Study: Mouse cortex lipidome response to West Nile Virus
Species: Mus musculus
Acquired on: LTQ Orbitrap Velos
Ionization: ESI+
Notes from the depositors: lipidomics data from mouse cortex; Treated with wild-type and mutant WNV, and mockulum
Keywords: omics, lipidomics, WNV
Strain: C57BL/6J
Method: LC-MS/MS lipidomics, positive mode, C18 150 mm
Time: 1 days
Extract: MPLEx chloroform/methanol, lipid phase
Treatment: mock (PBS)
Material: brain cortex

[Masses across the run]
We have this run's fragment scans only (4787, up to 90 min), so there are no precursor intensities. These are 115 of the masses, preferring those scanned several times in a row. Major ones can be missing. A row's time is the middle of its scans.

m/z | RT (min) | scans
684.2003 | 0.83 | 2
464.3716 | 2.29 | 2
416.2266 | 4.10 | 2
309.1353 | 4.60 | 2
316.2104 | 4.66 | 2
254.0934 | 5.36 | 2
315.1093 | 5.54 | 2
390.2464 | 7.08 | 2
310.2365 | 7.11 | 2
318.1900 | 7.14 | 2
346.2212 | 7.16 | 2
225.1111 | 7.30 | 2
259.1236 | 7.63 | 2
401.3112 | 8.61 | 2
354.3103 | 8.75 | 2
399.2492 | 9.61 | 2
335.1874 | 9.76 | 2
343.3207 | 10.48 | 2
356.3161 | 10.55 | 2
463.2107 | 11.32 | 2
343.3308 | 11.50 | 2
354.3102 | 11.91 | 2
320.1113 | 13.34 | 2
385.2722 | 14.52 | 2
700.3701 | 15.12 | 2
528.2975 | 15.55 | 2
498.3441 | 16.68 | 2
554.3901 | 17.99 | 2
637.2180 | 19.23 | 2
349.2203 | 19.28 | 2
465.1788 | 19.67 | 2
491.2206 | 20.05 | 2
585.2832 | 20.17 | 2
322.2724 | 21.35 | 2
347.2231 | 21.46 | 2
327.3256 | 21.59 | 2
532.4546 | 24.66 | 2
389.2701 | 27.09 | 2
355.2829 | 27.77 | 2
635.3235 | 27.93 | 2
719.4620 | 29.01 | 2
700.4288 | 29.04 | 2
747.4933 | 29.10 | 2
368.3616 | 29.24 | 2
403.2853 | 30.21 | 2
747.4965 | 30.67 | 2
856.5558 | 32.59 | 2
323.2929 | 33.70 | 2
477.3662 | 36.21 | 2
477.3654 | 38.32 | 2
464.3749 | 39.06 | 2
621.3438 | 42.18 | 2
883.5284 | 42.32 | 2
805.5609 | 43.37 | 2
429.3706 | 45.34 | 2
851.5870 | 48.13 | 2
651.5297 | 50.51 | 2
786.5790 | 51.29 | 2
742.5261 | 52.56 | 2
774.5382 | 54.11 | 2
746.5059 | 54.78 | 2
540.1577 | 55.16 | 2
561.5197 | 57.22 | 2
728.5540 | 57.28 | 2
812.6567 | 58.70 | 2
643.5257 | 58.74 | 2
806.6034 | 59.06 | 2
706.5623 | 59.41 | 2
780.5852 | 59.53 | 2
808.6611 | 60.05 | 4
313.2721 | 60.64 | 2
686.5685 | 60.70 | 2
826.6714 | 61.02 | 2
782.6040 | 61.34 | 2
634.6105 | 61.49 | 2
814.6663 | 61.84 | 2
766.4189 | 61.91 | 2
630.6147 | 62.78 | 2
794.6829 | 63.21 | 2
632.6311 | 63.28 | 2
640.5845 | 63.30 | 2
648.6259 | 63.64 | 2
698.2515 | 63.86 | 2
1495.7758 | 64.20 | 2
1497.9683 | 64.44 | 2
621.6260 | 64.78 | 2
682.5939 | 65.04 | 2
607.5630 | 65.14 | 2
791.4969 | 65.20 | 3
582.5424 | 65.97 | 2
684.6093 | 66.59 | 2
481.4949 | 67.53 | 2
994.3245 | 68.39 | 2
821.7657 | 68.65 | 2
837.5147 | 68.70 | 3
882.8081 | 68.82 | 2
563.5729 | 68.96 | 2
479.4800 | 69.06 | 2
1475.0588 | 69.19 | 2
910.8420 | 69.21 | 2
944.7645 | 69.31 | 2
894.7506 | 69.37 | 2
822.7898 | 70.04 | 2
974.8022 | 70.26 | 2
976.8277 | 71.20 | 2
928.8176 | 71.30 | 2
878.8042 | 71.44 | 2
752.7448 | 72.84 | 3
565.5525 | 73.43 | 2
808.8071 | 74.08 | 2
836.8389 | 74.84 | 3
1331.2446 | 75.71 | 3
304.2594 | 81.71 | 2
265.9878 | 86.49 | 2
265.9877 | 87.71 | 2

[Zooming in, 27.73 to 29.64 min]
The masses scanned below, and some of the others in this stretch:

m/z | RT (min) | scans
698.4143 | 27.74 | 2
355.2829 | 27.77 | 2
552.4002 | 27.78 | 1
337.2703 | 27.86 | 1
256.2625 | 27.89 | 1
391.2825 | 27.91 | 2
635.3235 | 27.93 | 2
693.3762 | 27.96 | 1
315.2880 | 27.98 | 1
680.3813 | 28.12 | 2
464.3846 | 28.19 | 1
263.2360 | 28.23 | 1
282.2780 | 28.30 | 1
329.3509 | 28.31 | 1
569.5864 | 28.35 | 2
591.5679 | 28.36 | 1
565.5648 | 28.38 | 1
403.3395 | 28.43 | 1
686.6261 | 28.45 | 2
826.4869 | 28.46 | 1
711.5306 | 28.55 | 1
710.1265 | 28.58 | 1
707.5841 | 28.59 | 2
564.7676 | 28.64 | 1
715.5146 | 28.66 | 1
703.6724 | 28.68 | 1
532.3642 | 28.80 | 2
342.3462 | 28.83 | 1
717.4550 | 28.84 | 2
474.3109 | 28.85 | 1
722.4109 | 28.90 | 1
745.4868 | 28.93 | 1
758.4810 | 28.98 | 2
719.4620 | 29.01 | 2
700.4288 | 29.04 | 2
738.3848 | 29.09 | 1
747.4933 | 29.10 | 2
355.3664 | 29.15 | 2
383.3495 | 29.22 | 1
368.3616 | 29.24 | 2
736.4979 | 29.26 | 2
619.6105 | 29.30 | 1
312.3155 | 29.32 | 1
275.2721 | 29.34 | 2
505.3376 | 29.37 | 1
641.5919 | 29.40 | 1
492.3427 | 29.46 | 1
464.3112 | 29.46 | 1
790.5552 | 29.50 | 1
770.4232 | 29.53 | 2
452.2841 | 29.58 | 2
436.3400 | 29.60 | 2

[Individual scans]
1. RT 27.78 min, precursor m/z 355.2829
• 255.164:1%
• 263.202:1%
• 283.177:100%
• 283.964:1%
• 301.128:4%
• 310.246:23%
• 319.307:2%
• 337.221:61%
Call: Ion formula C21H39O4+; adduct and structure open. A better scan would help confirm this. Much of the strong signal is not assigned to this ion.

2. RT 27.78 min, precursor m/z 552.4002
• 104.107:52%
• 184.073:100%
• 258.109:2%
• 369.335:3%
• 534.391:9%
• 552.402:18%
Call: lysophosphatidylcholine; LPC 20:0; C28H58NO7P; [M+H]+.
Fragment ions: 104.107 = C5H14NO+ | 184.073 = C5H15NO4P+ | 534.391 = C28H57NO6P+ (loss of H2O) | 552.402 = precursor

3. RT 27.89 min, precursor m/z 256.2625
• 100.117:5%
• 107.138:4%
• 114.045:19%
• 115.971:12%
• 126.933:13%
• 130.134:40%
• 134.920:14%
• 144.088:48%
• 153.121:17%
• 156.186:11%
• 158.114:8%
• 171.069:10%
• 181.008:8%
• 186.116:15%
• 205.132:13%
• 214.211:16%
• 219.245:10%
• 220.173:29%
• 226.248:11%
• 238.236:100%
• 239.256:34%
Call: Ion formula probably C16H34NO+. A better scan would help confirm this.

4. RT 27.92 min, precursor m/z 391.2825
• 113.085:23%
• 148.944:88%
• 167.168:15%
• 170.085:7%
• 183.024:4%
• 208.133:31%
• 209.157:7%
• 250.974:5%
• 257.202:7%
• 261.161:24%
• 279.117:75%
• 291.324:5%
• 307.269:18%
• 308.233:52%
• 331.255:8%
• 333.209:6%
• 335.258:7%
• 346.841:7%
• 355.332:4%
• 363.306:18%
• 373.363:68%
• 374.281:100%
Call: Ion formula probably C24H39O4+. Much of the strong signal is not assigned to this ion.

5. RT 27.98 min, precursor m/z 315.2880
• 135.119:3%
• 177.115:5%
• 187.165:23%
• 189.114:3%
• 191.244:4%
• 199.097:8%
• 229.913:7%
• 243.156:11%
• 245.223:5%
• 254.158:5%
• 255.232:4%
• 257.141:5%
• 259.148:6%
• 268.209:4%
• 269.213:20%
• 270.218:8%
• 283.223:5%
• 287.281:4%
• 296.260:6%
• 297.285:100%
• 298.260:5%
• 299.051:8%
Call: Ion formula probably C19H39O3+. A better scan would help confirm this. Much of the strong signal is not assigned to this ion.

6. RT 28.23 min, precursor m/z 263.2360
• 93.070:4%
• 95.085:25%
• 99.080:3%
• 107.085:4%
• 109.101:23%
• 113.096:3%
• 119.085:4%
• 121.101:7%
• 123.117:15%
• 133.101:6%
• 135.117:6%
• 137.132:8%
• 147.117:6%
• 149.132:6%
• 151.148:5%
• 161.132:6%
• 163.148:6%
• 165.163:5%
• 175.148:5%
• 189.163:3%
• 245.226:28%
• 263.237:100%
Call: Ion formula C18H31O+; adduct and structure open. Likely class: Fatty Acyls.
Fragment ions: 93.070 = C7H9+ (loss of C11H22O) | 95.085 = C7H11+ (loss of C11H20O) | 99.080 = C6H11O+ (loss of C12H20) | 107.085 = C8H11+ (loss of C10H20O) | 109.101 = C8H13+ (loss of C10H18O) | 113.096 = C7H13O+ (loss of C11H18) | 119.085 = C9H11+ (loss of C9H20O) | 121.101 = C9H13+ (loss of C9H18O) | 123.117 = C9H15+ (loss of C9H16O) | 133.101 = C10H13+ (loss of C8H18O) | 135.117 = C10H15+ (loss of C8H16O) | 137.132 = C10H17+ (loss of C8H14O) | 147.117 = C11H15+ (loss of C7H16O) | 149.132 = C11H17+ (loss of C7H14O) | 151.148 = C11H19+ (loss of C7H12O) | 161.132 = C12H17+ (loss of C6H14O) | 163.148 = C12H19+ (loss of C6H12O) | 165.163 = C12H21+ (loss of C6H10O) | 175.148 = C13H19+ (loss of C5H12O) | 189.163 = C14H21+ (loss of C4H10O) | 245.226 = C18H29+ (loss of H2O) | 263.237 = precursor

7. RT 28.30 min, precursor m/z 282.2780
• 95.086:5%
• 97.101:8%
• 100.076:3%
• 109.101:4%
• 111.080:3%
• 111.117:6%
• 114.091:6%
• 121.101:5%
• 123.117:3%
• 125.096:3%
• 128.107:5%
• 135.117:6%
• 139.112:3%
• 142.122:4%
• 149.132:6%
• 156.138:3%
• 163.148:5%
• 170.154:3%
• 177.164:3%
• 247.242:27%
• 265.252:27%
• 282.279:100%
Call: Tentatively the lipid FA 18:1 amide (C18H35NO, [M+H]+).
Fragment ions: 95.086 = C7H11+ (loss of C11H25NO) | 97.101 = C7H13+ (loss of C11H23NO) | 100.076 = C5H10NO+ (loss of C13H26) | 109.101 = C8H13+ (loss of C10H23NO) | 111.080 = C7H11O+ (loss of C11H25N) | 111.117 = C8H15+ (loss of C10H21NO) | 114.091 = C6H12NO+ (loss of C12H24) | 121.101 = C9H13+ | 123.117 = C9H15+ (loss of C9H21NO) | 125.096 = C8H13O+ (loss of C10H23N) | 128.107 = C7H14NO+ (loss of C11H22) | 135.117 = C10H15+ | 139.112 = C9H15O+ (loss of C9H21N) | 142.122 = C8H16NO+ (loss of C10H20) | 149.132 = C11H17+ | 156.138 = C9H18NO+ (loss of C9H18) | 170.154 = C10H20NO+ (loss of C8H16) | 247.242 = C18H31+ (loss of H2O + NH3) | 265.252 = C18H33O+ (loss of NH3) | 282.279 = precursor

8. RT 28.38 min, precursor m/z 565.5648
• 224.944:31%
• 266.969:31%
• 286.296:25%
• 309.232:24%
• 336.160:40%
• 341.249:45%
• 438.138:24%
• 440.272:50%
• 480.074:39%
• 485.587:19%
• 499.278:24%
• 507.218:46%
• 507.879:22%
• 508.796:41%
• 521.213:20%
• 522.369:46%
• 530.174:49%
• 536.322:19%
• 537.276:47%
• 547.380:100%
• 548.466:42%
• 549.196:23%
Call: Ion formula C36H73N2O2+; adduct and structure open. A better scan would help confirm this.

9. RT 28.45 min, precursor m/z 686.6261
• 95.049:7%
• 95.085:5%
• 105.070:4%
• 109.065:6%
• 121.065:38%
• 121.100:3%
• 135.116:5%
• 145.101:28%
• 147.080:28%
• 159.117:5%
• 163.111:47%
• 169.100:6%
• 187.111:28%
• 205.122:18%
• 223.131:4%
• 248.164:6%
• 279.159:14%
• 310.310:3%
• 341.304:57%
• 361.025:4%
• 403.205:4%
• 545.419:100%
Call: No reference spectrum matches. No confident formula. By mass alone: 169.100 C13H13+, 159.117 C12H15+, 145.101 C11H13+, 109.065 C7H9O+, 95.085 C7H11+.

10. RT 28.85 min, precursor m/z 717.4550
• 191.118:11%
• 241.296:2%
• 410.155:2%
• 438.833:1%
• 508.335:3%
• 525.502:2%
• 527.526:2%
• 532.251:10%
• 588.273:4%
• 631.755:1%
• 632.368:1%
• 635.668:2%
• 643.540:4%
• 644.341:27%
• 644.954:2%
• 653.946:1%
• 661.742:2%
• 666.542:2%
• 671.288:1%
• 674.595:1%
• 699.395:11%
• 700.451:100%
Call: Likely Antioxidant TH-1790, Cc1cc(C(C)(C)C)c(O)c(C)c1Cn1c(=O)n(Cc2c(C)cc(C(C)(C)C)c(O)c2C)c(=O)n(Cc2c(C)cc(C(C)(C)C)c(O)c2C)c1=O (C42H57N3O6, [M+NH4]+). A better scan would help confirm this.
Fragment ions: 191.118 = C11H15N2O+ | 700.451 = C42H60N4O5+•
Chance of each structure for C42H57N3O6 [M+NH4]+: Antioxidant TH-1790, Cc1cc(C(C)(C)C)c(O)c(C)c1Cn1c(=O)n(Cc2c(C)cc(C(C)(C)C)c(O)c2C)c(=O)n(Cc2c(C)cc(C(C)(C)C)c(O)c2C)c1=O, p=0.76 | none of these, p=0.24

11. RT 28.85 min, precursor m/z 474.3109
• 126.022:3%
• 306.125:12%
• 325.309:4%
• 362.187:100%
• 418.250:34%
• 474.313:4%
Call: Ion formula probably C28H45NO3P+. Likely class: Benzene and substituted derivatives.
Fragment ions: 306.125 = C16H21NO3P+ (loss of C12H24) | 362.187 = C20H29NO3P+ (loss of C8H16) | 418.250 = C24H37NO3P+ (loss of C4H8) | 474.313 = precursor
Chance of each structure for C28H44NO3P [M+H]+: CC(C)(C)c1ccc(OP(N)(=O)Oc2ccc(C(C)(C)C)cc2C(C)(C)C)c(C(C)(C)C)c1 (in silico), p=0.18 | none of these, p=0.82

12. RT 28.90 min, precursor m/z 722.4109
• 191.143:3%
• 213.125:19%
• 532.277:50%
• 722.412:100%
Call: Appears at about the same time as scan 10, and together they fit one molecule, C42H57N3O6, as [M+NH4]+ there and [M+Na]+ here. Tentatively Antioxidant TH-1790, Cc1cc(C(C)(C)C)c(O)c(C)c1Cn1c(=O)n(Cc2c(C)cc(C(C)(C)C)c(O)c2C)c(=O)n(Cc2c(C)cc(C(C)(C)C)c(O)c2C)c1=O (C42H57N3O6, [M+Na]+). Likely class: Benzene and substituted derivatives.
Fragment ions: 191.143 = C13H19O+ | 213.125 = C13H18NaO+ | 722.412 = precursor
Chance of each structure for C42H57N3O6 [M+Na]+: Antioxidant TH-1790, Cc1cc(C(C)(C)C)c(O)c(C)c1Cn1c(=O)n(Cc2c(C)cc(C(C)(C)C)c(O)c2C)c(=O)n(Cc2c(C)cc(C(C)(C)C)c(O)c2C)c1=O, p=0.57 | CCc1cc(Cn2c(=O)n(Cc3cc(CC)c(O)c(C(C)(C)C)c3)c(=O)n(Cc3cc(CC)c(O)c(C(C)(C)C)c3)c2=O)cc(C(C)(C)C)c1O, p=0.04 | CC(C)c1cc(Cn2c(=O)n(Cc3cc(C(C)C)c(O)c(C(C)C)c3)c(=O)n(Cc3cc(C(C)C)c(O)c(C(C)C)c3)c2=O)cc(C(C)C)c1O, p=0.04 | none of these, p=0.35

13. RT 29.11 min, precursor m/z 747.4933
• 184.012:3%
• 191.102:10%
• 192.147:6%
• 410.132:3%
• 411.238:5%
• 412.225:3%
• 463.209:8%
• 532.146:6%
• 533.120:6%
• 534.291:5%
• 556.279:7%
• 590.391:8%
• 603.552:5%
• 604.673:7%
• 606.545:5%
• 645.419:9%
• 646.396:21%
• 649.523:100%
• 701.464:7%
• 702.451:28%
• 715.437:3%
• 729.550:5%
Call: Ion formula probably C41H73NaO8P+. A better scan would help confirm this. Much of the strong signal is not assigned to this ion.

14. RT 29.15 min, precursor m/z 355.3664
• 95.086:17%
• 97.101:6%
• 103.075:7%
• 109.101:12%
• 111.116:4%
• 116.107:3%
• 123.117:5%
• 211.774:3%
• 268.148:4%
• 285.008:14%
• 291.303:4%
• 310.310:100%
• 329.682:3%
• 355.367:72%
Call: C22H47N2O+; most likely C22H46N2O as [M+H]+. No structure assigned. Likely class: Fatty Acyls.
Fragment ions: 95.086 = C7H11+ | 97.101 = C7H13+ | 109.101 = C8H13+ | 123.117 = C9H15+ | 310.310 = C20H40NO+ (loss of C2H7N) | 355.367 = precursor
Chance of each structure for C22H46N2O [M+H]+: N-[2-(dimethylamino)ethyl]octadecanamide, CCCCCCCCCCCCCCCCCC(=O)NCCN(C)C, p=0.22 | N-[3-(dimethylamino)propyl]heptadecanamide, CCCCCCCCCCCCCCCCC(=O)NCCCN(C)C, p=0.13 | none of these, p=0.65

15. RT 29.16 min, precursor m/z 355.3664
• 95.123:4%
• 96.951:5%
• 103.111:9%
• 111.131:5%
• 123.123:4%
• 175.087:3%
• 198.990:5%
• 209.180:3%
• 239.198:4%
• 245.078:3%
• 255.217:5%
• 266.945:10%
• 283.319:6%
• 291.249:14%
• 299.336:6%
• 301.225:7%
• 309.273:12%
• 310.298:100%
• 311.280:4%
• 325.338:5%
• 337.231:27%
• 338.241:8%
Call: Ion formula C22H47N2O+; adduct and structure open. A better scan would help confirm this.

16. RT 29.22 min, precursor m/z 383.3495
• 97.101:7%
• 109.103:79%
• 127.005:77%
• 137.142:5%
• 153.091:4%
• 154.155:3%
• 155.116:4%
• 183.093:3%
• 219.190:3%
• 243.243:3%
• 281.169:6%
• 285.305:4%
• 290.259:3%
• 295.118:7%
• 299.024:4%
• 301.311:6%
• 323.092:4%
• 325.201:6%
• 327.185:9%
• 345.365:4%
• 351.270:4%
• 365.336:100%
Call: Ion formula probably C24H47O3+.

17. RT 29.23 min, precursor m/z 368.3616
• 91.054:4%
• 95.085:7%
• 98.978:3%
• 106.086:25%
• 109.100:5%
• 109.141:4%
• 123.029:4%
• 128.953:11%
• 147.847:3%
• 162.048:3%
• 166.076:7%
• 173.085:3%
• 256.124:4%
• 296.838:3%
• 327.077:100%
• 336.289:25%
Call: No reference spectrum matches. No confident formula. By mass alone: 106.086 C4H12NO2+, 95.085 C7H11+.

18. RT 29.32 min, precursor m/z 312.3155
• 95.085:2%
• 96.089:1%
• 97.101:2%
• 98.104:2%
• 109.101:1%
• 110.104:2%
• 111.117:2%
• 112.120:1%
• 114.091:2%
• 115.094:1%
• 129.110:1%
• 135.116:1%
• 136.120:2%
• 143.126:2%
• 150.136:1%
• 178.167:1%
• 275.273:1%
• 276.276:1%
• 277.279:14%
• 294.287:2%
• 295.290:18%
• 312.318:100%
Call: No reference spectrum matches. No confident formula. Neutral losses: NH3 to 295.290, H2O + NH3 to 277.279. By mass alone: 111.117 C8H15+, 109.101 C8H13+, 97.101 C7H13+, 95.085 C7H11+.

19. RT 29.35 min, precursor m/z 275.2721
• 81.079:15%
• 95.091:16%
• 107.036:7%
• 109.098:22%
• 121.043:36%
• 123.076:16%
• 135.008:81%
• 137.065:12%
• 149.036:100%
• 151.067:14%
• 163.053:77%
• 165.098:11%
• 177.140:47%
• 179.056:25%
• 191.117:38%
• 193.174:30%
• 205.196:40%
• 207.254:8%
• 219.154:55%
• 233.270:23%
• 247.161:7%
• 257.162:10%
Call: Ion formula C20H35+; adduct and structure open. A better scan would help confirm this. Much of the strong signal is not assigned to this ion.

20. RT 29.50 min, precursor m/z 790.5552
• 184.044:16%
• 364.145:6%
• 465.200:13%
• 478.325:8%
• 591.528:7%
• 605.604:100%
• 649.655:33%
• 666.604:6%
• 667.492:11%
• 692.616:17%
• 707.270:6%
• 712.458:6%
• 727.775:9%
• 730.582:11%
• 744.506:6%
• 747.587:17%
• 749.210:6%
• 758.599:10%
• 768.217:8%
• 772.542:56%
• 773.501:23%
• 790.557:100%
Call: Ion formula probably C42H81NO10P+.

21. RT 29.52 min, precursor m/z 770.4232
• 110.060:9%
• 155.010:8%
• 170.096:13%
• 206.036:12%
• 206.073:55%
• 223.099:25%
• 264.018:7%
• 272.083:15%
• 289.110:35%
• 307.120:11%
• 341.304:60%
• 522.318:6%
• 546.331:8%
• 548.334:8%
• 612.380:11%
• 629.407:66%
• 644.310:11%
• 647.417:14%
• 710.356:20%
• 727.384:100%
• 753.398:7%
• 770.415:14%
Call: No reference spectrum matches. No confident formula. Neutral losses: C2H8NO4P to 629.407. By mass alone: 170.096 C12H12N+.

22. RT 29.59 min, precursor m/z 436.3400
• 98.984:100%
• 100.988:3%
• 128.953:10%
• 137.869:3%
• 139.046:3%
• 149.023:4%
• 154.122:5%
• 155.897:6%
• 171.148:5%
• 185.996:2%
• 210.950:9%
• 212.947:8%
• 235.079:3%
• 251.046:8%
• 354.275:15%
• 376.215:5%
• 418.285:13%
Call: Ion formula probably C26H46NO4+. A better scan would help confirm this. Much of the strong signal is not assigned to this ion.

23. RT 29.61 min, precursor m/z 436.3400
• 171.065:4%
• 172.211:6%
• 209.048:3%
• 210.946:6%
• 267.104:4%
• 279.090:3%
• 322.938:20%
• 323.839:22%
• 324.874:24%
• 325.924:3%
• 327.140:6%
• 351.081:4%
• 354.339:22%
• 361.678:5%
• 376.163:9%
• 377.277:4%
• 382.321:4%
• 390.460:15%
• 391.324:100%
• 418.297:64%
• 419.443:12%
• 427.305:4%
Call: Ion formula probably C26H46NO4+. A better scan would help confirm this. Much of the strong signal is not assigned to this ion.

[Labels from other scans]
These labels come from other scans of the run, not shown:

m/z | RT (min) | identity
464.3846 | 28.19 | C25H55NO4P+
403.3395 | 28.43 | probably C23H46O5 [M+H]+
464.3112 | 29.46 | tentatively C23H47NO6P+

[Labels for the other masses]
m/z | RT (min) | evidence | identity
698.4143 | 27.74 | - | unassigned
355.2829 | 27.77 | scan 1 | probably C21H39O4+ (the spectrum may be mixed)
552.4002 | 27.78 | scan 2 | LPC 20:0, C28H58NO7P [M+H]+
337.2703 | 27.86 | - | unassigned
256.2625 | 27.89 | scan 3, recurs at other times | tentatively C16H34NO+ (perhaps background, or a peak's tail)
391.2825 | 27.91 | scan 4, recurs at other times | tentatively C24H39O4+ (the spectrum may be mixed) (perhaps background, or a peak's tail)
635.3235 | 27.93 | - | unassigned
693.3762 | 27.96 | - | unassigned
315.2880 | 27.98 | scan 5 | tentatively C19H39O3+ (the spectrum may be mixed)
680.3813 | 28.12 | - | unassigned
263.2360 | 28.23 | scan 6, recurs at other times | C18H31O+ (perhaps background, or a peak's tail)
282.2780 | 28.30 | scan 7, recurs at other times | tentatively FA 18:1 amide, C18H35NO [M+H]+, usually a lab contaminant (perhaps background, or a peak's tail)
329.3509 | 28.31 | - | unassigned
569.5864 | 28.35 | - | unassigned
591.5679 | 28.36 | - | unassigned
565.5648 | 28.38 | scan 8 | probably C36H73N2O2+
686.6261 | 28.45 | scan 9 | unassigned
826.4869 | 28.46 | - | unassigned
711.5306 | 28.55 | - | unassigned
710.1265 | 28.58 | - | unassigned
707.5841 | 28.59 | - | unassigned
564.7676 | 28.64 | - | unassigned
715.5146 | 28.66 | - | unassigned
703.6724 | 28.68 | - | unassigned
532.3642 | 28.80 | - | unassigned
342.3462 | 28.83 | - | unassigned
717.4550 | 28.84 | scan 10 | likely Antioxidant TH-1790, C42H57N3O6 [M+NH4]+, usually a lab contaminant
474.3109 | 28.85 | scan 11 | tentatively C28H45NO3P+
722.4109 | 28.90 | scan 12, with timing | probably [M+Na]+ of the molecule that gives 717.4550 (likely Antioxidant TH-1790), usually a lab contaminant
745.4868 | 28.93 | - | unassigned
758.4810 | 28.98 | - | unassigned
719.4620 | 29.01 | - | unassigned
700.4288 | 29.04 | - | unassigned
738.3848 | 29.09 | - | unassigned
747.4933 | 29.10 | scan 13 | tentatively C41H73NaO8P+ (the spectrum may be mixed)
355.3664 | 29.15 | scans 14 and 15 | probably C22H46N2O [M+H]+
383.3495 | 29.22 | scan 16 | tentatively C24H47O3+
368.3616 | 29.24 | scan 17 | unassigned
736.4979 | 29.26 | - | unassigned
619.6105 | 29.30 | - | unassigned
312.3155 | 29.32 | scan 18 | unassigned
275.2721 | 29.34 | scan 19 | probably C20H35+ (the spectrum may be mixed)
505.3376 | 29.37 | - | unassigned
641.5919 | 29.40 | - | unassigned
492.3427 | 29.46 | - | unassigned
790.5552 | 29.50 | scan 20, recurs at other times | tentatively C42H81NO10P+ (perhaps background, or a peak's tail)
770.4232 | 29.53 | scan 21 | unassigned
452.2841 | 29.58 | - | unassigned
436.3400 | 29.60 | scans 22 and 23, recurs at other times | tentatively C26H46NO4+ (the spectrum may be mixed) (perhaps background, or a peak's tail)

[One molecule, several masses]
- At 28.84 min, 2 masses probably come from one molecule, likely Antioxidant TH-1790 (C42H57N3O6), usually a lab contaminant: 717.4550 [M+NH4]+ and 722.4109 [M+Na]+.